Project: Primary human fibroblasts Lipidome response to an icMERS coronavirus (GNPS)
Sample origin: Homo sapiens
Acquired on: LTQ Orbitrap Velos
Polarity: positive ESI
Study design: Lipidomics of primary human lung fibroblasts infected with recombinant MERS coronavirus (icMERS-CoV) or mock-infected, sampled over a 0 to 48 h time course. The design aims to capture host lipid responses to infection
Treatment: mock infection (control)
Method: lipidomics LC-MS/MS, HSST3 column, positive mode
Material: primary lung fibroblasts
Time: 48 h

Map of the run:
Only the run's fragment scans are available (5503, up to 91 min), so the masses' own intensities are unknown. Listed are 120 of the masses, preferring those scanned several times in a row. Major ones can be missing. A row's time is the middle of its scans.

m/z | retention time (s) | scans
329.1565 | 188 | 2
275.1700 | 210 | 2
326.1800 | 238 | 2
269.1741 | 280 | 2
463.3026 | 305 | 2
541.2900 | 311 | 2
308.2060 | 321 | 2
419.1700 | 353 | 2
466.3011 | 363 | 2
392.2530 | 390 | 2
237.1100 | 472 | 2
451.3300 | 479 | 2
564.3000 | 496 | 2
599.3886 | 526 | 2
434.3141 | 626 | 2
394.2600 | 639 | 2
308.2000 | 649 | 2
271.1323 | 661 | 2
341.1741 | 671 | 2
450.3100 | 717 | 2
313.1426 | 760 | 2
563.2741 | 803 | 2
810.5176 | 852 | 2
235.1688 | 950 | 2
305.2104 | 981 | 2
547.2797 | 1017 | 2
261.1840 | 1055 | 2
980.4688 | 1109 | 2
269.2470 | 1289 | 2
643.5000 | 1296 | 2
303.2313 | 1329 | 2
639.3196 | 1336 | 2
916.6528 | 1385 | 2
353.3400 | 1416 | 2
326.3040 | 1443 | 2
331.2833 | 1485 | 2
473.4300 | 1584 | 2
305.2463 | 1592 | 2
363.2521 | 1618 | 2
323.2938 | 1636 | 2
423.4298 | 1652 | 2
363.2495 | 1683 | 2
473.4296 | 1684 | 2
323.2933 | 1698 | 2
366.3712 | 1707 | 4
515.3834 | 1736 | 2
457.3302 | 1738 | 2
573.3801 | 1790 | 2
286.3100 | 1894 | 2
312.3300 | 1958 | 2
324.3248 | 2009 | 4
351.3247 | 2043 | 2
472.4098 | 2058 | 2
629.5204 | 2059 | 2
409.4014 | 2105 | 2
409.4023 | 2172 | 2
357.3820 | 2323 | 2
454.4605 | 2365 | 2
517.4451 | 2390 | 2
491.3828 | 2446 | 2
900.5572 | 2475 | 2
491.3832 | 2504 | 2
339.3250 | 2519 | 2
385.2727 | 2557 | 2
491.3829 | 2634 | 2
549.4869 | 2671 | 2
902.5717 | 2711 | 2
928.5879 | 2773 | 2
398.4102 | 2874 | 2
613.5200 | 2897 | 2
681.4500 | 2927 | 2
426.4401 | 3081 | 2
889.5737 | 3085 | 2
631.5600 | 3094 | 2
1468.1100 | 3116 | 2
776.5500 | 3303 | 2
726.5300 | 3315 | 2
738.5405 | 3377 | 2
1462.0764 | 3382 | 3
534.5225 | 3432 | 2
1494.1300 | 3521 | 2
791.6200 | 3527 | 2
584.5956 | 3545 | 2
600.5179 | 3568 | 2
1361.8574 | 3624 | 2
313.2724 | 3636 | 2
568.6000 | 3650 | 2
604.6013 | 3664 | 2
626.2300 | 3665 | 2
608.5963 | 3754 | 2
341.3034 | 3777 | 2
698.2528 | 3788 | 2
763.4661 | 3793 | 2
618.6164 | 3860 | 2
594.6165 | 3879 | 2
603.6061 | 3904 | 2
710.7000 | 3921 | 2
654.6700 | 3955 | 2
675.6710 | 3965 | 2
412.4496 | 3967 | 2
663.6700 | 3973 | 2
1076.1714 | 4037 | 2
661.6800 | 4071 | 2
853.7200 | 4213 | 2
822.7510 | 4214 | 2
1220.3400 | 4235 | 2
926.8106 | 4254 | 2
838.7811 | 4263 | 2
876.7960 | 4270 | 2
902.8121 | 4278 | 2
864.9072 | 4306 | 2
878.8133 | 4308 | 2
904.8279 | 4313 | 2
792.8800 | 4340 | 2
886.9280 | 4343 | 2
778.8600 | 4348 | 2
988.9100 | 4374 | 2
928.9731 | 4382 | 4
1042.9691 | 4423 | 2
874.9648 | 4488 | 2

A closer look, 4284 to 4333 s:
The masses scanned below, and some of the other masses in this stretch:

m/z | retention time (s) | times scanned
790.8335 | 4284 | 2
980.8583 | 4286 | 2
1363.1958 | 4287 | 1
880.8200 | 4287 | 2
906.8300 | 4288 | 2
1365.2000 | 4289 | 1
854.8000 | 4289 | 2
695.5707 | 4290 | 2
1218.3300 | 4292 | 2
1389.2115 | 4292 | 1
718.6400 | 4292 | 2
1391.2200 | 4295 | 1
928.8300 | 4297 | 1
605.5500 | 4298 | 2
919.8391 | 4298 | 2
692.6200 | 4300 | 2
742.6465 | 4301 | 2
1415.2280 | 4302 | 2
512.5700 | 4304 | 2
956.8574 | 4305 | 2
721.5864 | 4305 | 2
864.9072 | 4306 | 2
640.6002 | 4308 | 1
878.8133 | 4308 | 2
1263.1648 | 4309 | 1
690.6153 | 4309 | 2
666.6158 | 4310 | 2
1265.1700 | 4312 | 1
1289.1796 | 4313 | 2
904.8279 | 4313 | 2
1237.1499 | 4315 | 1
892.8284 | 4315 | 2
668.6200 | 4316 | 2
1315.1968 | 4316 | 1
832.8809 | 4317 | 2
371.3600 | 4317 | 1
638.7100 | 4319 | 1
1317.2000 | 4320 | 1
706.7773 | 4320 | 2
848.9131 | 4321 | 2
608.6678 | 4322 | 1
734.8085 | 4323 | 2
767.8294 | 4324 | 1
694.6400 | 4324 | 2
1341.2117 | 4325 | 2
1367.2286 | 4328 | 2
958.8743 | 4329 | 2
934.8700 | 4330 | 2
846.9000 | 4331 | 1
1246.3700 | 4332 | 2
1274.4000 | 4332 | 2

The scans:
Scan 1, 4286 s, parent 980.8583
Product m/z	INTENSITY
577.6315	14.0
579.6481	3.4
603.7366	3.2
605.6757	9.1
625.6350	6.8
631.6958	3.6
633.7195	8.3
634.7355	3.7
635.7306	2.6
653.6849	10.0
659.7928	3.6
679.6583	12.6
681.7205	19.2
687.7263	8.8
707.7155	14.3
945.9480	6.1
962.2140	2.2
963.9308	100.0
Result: Tentative composition C63H114NO6+. Some main peaks are unassigned, so the spectrum may be mixed.

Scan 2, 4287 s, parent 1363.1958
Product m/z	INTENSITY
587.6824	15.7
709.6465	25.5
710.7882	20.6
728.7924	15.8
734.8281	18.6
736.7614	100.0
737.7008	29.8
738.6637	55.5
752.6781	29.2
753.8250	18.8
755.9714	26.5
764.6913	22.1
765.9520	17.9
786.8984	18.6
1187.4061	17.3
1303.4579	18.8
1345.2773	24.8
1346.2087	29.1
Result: Composition C94H156NO4+; not identified further. This ion alone may not settle the call. Some main peaks are unassigned, so the spectrum may be mixed.

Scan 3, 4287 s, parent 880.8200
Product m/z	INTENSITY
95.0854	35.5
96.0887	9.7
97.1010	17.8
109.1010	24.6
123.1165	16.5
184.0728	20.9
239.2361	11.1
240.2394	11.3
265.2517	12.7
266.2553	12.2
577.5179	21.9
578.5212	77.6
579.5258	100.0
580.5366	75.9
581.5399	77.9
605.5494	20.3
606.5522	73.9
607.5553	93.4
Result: Low-mass fragments fit 123.1165 C9H15+, 109.1010 C8H13+, 97.1010 C7H13+, 95.0854 C7H11+. No confident formula. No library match.

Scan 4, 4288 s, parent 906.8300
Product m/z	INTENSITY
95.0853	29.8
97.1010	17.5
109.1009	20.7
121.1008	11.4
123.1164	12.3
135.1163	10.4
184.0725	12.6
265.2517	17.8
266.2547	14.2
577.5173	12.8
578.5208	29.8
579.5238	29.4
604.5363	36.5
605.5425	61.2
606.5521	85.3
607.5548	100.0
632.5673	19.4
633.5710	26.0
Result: Low-mass fragments fit 135.1163 C10H15+, 123.1164 C9H15+, 121.1008 C9H13+, 109.1009 C8H13+, 97.1010 C7H13+, 95.0853 C7H11+. No confident formula. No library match.

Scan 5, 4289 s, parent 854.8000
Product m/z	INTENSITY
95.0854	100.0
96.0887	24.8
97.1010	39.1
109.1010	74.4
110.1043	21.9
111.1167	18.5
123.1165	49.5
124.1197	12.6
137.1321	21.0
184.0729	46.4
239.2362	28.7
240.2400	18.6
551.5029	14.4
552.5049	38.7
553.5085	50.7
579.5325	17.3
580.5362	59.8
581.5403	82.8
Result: Low-mass fragments fit 137.1321 C10H17+, 123.1165 C9H15+, 111.1167 C8H15+, 109.1010 C8H13+, 97.1010 C7H13+, 95.0854 C7H11+. No confident formula. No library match.

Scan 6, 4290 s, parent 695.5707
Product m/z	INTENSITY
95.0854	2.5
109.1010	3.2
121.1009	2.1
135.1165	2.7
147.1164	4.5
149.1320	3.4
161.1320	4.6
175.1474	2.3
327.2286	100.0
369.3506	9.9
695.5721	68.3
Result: Likely the lipid CE 20:4 (C47H76O2, [M+Na]+). Estimated probability 0.80.
Peaks: 147.1164 C11H15+; 161.1320 C12H17+; 327.2286 C20H32NaO2+; 369.3506 C27H45+; 695.5721 C47H76NaO2+ (precursor)

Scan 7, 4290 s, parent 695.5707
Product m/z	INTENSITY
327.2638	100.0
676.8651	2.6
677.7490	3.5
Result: Likely the lipid CE 20:4 (C47H76O2, [M+Na]+). A better scan would help confirm this. Estimated probability 0.75.
Peaks: 327.2638 C21H36NaO+

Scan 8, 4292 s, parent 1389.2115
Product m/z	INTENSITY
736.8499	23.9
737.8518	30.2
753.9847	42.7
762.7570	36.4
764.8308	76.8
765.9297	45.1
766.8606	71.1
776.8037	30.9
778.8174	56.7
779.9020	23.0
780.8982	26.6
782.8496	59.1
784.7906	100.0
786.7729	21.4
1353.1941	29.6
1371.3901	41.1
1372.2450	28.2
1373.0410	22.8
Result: Precursor loses 2 H2O to 1353.1941. No confident formula. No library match.

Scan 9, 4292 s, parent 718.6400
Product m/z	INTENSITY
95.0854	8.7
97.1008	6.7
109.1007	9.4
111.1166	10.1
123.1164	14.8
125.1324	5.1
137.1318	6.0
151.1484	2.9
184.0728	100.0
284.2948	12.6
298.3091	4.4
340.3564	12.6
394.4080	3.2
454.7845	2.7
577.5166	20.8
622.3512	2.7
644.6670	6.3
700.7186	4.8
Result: Low-mass fragments fit 137.1318 C10H17+, 125.1324 C9H17+, 123.1164 C9H15+, 111.1166 C8H15+, 109.1007 C8H13+, 97.1008 C7H13+, 95.0854 C7H11+. No confident formula. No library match.

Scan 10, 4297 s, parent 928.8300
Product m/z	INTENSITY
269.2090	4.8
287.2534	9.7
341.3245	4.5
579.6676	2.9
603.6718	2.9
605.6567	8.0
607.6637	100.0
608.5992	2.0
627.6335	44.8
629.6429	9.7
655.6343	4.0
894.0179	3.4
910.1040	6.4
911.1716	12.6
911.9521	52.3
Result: Tentative composition C59H110NO6+.

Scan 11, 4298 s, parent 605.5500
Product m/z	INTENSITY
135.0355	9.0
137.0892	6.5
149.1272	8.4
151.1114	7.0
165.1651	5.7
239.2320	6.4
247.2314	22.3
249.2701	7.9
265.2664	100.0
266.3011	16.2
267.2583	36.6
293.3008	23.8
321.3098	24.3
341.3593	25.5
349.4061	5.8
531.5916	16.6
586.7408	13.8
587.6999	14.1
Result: Composition C39H73O4+; not identified further. A better scan would help confirm this.

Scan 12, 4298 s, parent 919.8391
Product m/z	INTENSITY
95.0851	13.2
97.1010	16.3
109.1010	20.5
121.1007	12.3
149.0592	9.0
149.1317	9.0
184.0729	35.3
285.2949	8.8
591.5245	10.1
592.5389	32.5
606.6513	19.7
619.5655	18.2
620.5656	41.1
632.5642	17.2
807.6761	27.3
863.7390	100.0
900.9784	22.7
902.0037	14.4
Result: Low-mass fragments fit 149.1317 C11H17+, 121.1007 C9H13+, 109.1010 C8H13+, 97.1010 C7H13+, 95.0851 C7H11+. No confident formula. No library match.

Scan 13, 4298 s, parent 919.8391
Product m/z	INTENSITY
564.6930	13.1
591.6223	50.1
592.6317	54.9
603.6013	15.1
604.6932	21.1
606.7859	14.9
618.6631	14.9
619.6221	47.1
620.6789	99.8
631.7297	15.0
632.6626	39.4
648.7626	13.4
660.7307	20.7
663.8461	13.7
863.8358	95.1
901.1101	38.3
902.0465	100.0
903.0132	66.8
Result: Composition C57H111N2O6+; not identified further. This ion alone may not settle the call.

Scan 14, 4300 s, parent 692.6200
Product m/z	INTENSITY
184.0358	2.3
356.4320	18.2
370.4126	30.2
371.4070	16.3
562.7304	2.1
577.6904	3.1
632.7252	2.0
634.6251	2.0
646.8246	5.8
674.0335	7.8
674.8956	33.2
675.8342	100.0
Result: Reads as inorganic or metal-containing ion. Estimated probability 0.65.

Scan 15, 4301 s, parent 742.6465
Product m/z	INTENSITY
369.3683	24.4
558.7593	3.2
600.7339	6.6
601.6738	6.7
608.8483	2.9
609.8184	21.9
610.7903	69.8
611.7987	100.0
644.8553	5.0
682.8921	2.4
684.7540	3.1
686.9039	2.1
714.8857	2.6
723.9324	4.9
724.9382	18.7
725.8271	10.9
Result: Tentative composition C51H84NO2+. A better scan would help confirm this. Some main peaks are unassigned, so the spectrum may be mixed.

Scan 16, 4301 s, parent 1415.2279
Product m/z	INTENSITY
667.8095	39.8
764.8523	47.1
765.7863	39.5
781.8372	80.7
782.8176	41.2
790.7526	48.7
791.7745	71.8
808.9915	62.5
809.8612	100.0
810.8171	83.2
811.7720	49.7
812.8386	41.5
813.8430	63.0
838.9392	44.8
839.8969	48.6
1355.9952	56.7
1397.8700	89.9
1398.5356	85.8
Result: Tentative composition C98H160NO4+. This ion alone may not settle the call. Some main peaks are unassigned, so the spectrum may be mixed.

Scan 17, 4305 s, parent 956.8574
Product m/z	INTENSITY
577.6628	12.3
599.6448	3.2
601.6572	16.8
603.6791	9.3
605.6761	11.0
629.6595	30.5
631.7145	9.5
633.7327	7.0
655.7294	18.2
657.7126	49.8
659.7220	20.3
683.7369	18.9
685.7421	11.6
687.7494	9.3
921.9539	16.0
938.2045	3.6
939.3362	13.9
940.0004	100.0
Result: Tentative composition C61H114NO6+.

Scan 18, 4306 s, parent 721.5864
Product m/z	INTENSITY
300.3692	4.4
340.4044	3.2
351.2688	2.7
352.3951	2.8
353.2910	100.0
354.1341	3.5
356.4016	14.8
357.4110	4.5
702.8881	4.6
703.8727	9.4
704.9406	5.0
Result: Composition C49H78NaO2+; not identified further. A better scan would help confirm this. Some main peaks are unassigned, so the spectrum may be mixed.

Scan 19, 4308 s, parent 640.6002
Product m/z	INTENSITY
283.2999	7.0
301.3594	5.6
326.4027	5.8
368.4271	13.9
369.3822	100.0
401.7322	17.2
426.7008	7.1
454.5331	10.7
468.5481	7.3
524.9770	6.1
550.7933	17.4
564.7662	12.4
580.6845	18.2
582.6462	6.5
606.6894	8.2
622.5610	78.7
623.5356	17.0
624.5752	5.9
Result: Tentative composition C43H78NO2+. A better scan would help confirm this.

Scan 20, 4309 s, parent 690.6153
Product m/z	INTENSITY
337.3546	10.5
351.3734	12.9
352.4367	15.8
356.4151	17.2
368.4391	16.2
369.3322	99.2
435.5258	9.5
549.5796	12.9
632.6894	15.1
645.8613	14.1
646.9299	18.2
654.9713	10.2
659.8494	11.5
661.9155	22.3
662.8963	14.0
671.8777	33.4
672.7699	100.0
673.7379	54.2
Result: Tentative composition C47H80NO2+. A better scan would help confirm this.

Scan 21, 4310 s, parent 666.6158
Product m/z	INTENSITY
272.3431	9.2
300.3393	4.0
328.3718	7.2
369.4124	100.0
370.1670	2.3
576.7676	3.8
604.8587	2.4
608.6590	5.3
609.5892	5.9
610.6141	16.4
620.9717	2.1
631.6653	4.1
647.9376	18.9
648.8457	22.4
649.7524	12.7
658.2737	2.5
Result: Tentative composition C45H80NO2+. A better scan would help confirm this.

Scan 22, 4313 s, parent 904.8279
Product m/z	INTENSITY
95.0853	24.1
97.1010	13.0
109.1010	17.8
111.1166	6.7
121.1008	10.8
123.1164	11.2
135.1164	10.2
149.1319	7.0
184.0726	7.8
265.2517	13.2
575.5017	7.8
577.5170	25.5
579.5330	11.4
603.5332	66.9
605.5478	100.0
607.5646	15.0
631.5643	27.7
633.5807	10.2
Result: Lipid: TG 54:2 (C57H106O6, [M+NH4]+). Only the total of carbons and double bonds is known.
Peaks: 95.0853 C7H11+; 97.1010 C7H13+; 109.1010 C8H13+; 111.1166 C8H15+; 121.1008 C9H13+; 123.1164 C9H15+; 135.1164 C10H15+; 149.1319 C11H17+; 265.2517 C18H33O+; 575.5017 C37H67O4+; 577.5170 C37H69O4+; 579.5330 C37H71O4+; 603.5332 C39H71O4+; 605.5478 C39H73O4+; 607.5646 C39H75O4+; 631.5643 C41H75O4+; 633.5807 C41H77O4+

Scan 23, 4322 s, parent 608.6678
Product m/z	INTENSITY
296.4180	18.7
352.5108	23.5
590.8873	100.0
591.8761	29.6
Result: Reads as inorganic or metal-containing ion. A better scan would help confirm this. Estimated probability 0.78.

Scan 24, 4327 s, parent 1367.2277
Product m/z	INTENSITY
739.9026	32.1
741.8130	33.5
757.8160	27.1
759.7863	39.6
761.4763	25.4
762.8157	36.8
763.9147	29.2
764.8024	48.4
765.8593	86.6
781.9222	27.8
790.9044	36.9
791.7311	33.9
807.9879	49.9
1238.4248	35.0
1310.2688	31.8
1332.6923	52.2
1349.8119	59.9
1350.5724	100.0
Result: Tentative composition C94H160NO4+. This ion alone may not settle the call. Some main peaks are unassigned, so the spectrum may be mixed.

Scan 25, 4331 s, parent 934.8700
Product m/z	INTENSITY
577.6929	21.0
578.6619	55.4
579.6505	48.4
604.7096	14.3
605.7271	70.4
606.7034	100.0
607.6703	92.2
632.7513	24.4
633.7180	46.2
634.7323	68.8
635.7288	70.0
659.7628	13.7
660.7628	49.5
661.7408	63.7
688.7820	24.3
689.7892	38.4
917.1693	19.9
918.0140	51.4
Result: Tentative composition C59H114NO6+. The selected precursor is its M+2 isotope peak.

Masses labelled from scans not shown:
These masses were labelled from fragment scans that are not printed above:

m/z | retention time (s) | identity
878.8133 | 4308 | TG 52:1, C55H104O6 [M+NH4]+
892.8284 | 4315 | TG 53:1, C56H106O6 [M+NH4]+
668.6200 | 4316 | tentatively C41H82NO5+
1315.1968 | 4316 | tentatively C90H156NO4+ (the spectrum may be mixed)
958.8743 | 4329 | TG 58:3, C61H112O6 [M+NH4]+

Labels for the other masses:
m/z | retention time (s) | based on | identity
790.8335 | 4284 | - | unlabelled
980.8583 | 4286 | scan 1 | tentatively C63H114NO6+ (the spectrum may be mixed)
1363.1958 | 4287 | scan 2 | probably C94H156NO4+ (the spectrum may be mixed)
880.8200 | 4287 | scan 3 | unlabelled
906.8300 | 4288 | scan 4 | unlabelled
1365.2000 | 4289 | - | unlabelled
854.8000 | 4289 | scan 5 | unlabelled
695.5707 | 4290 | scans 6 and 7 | likely CE 20:4, C47H76O2 [M+Na]+
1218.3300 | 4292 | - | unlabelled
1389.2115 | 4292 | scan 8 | unlabelled
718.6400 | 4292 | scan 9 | unlabelled
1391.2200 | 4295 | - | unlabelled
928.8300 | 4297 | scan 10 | tentatively C59H110NO6+
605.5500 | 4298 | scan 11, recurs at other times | probably C39H73O4+ (perhaps background, or a peak's tail)
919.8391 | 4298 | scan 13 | probably C57H111N2O6+
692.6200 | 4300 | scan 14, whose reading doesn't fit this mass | unlabelled
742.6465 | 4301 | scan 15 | tentatively C51H84NO2+ (the spectrum may be mixed)
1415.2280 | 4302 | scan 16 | tentatively C98H160NO4+ (the spectrum may be mixed)
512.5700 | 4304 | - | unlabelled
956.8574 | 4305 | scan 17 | tentatively C61H114NO6+
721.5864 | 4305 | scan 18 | probably C49H78NaO2+ (the spectrum may be mixed)
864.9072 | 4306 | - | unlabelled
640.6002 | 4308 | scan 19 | tentatively C43H78NO2+
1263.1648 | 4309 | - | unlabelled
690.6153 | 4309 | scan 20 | tentatively C47H80NO2+
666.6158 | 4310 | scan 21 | tentatively C45H80NO2+
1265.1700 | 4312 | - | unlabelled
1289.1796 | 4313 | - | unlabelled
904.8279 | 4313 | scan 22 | TG 54:2, C57H106O6 [M+NH4]+
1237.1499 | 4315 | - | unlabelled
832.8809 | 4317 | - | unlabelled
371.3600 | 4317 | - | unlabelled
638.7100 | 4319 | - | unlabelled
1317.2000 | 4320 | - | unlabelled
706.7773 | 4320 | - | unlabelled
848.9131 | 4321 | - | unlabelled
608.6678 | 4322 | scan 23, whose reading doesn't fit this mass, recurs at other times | unlabelled (perhaps background, or a peak's tail)
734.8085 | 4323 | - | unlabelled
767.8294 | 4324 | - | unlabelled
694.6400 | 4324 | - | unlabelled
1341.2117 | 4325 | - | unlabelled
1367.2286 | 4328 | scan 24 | tentatively C94H160NO4+ (the spectrum may be mixed)
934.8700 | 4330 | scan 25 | perhaps an isotope peak of C59H114NO6+
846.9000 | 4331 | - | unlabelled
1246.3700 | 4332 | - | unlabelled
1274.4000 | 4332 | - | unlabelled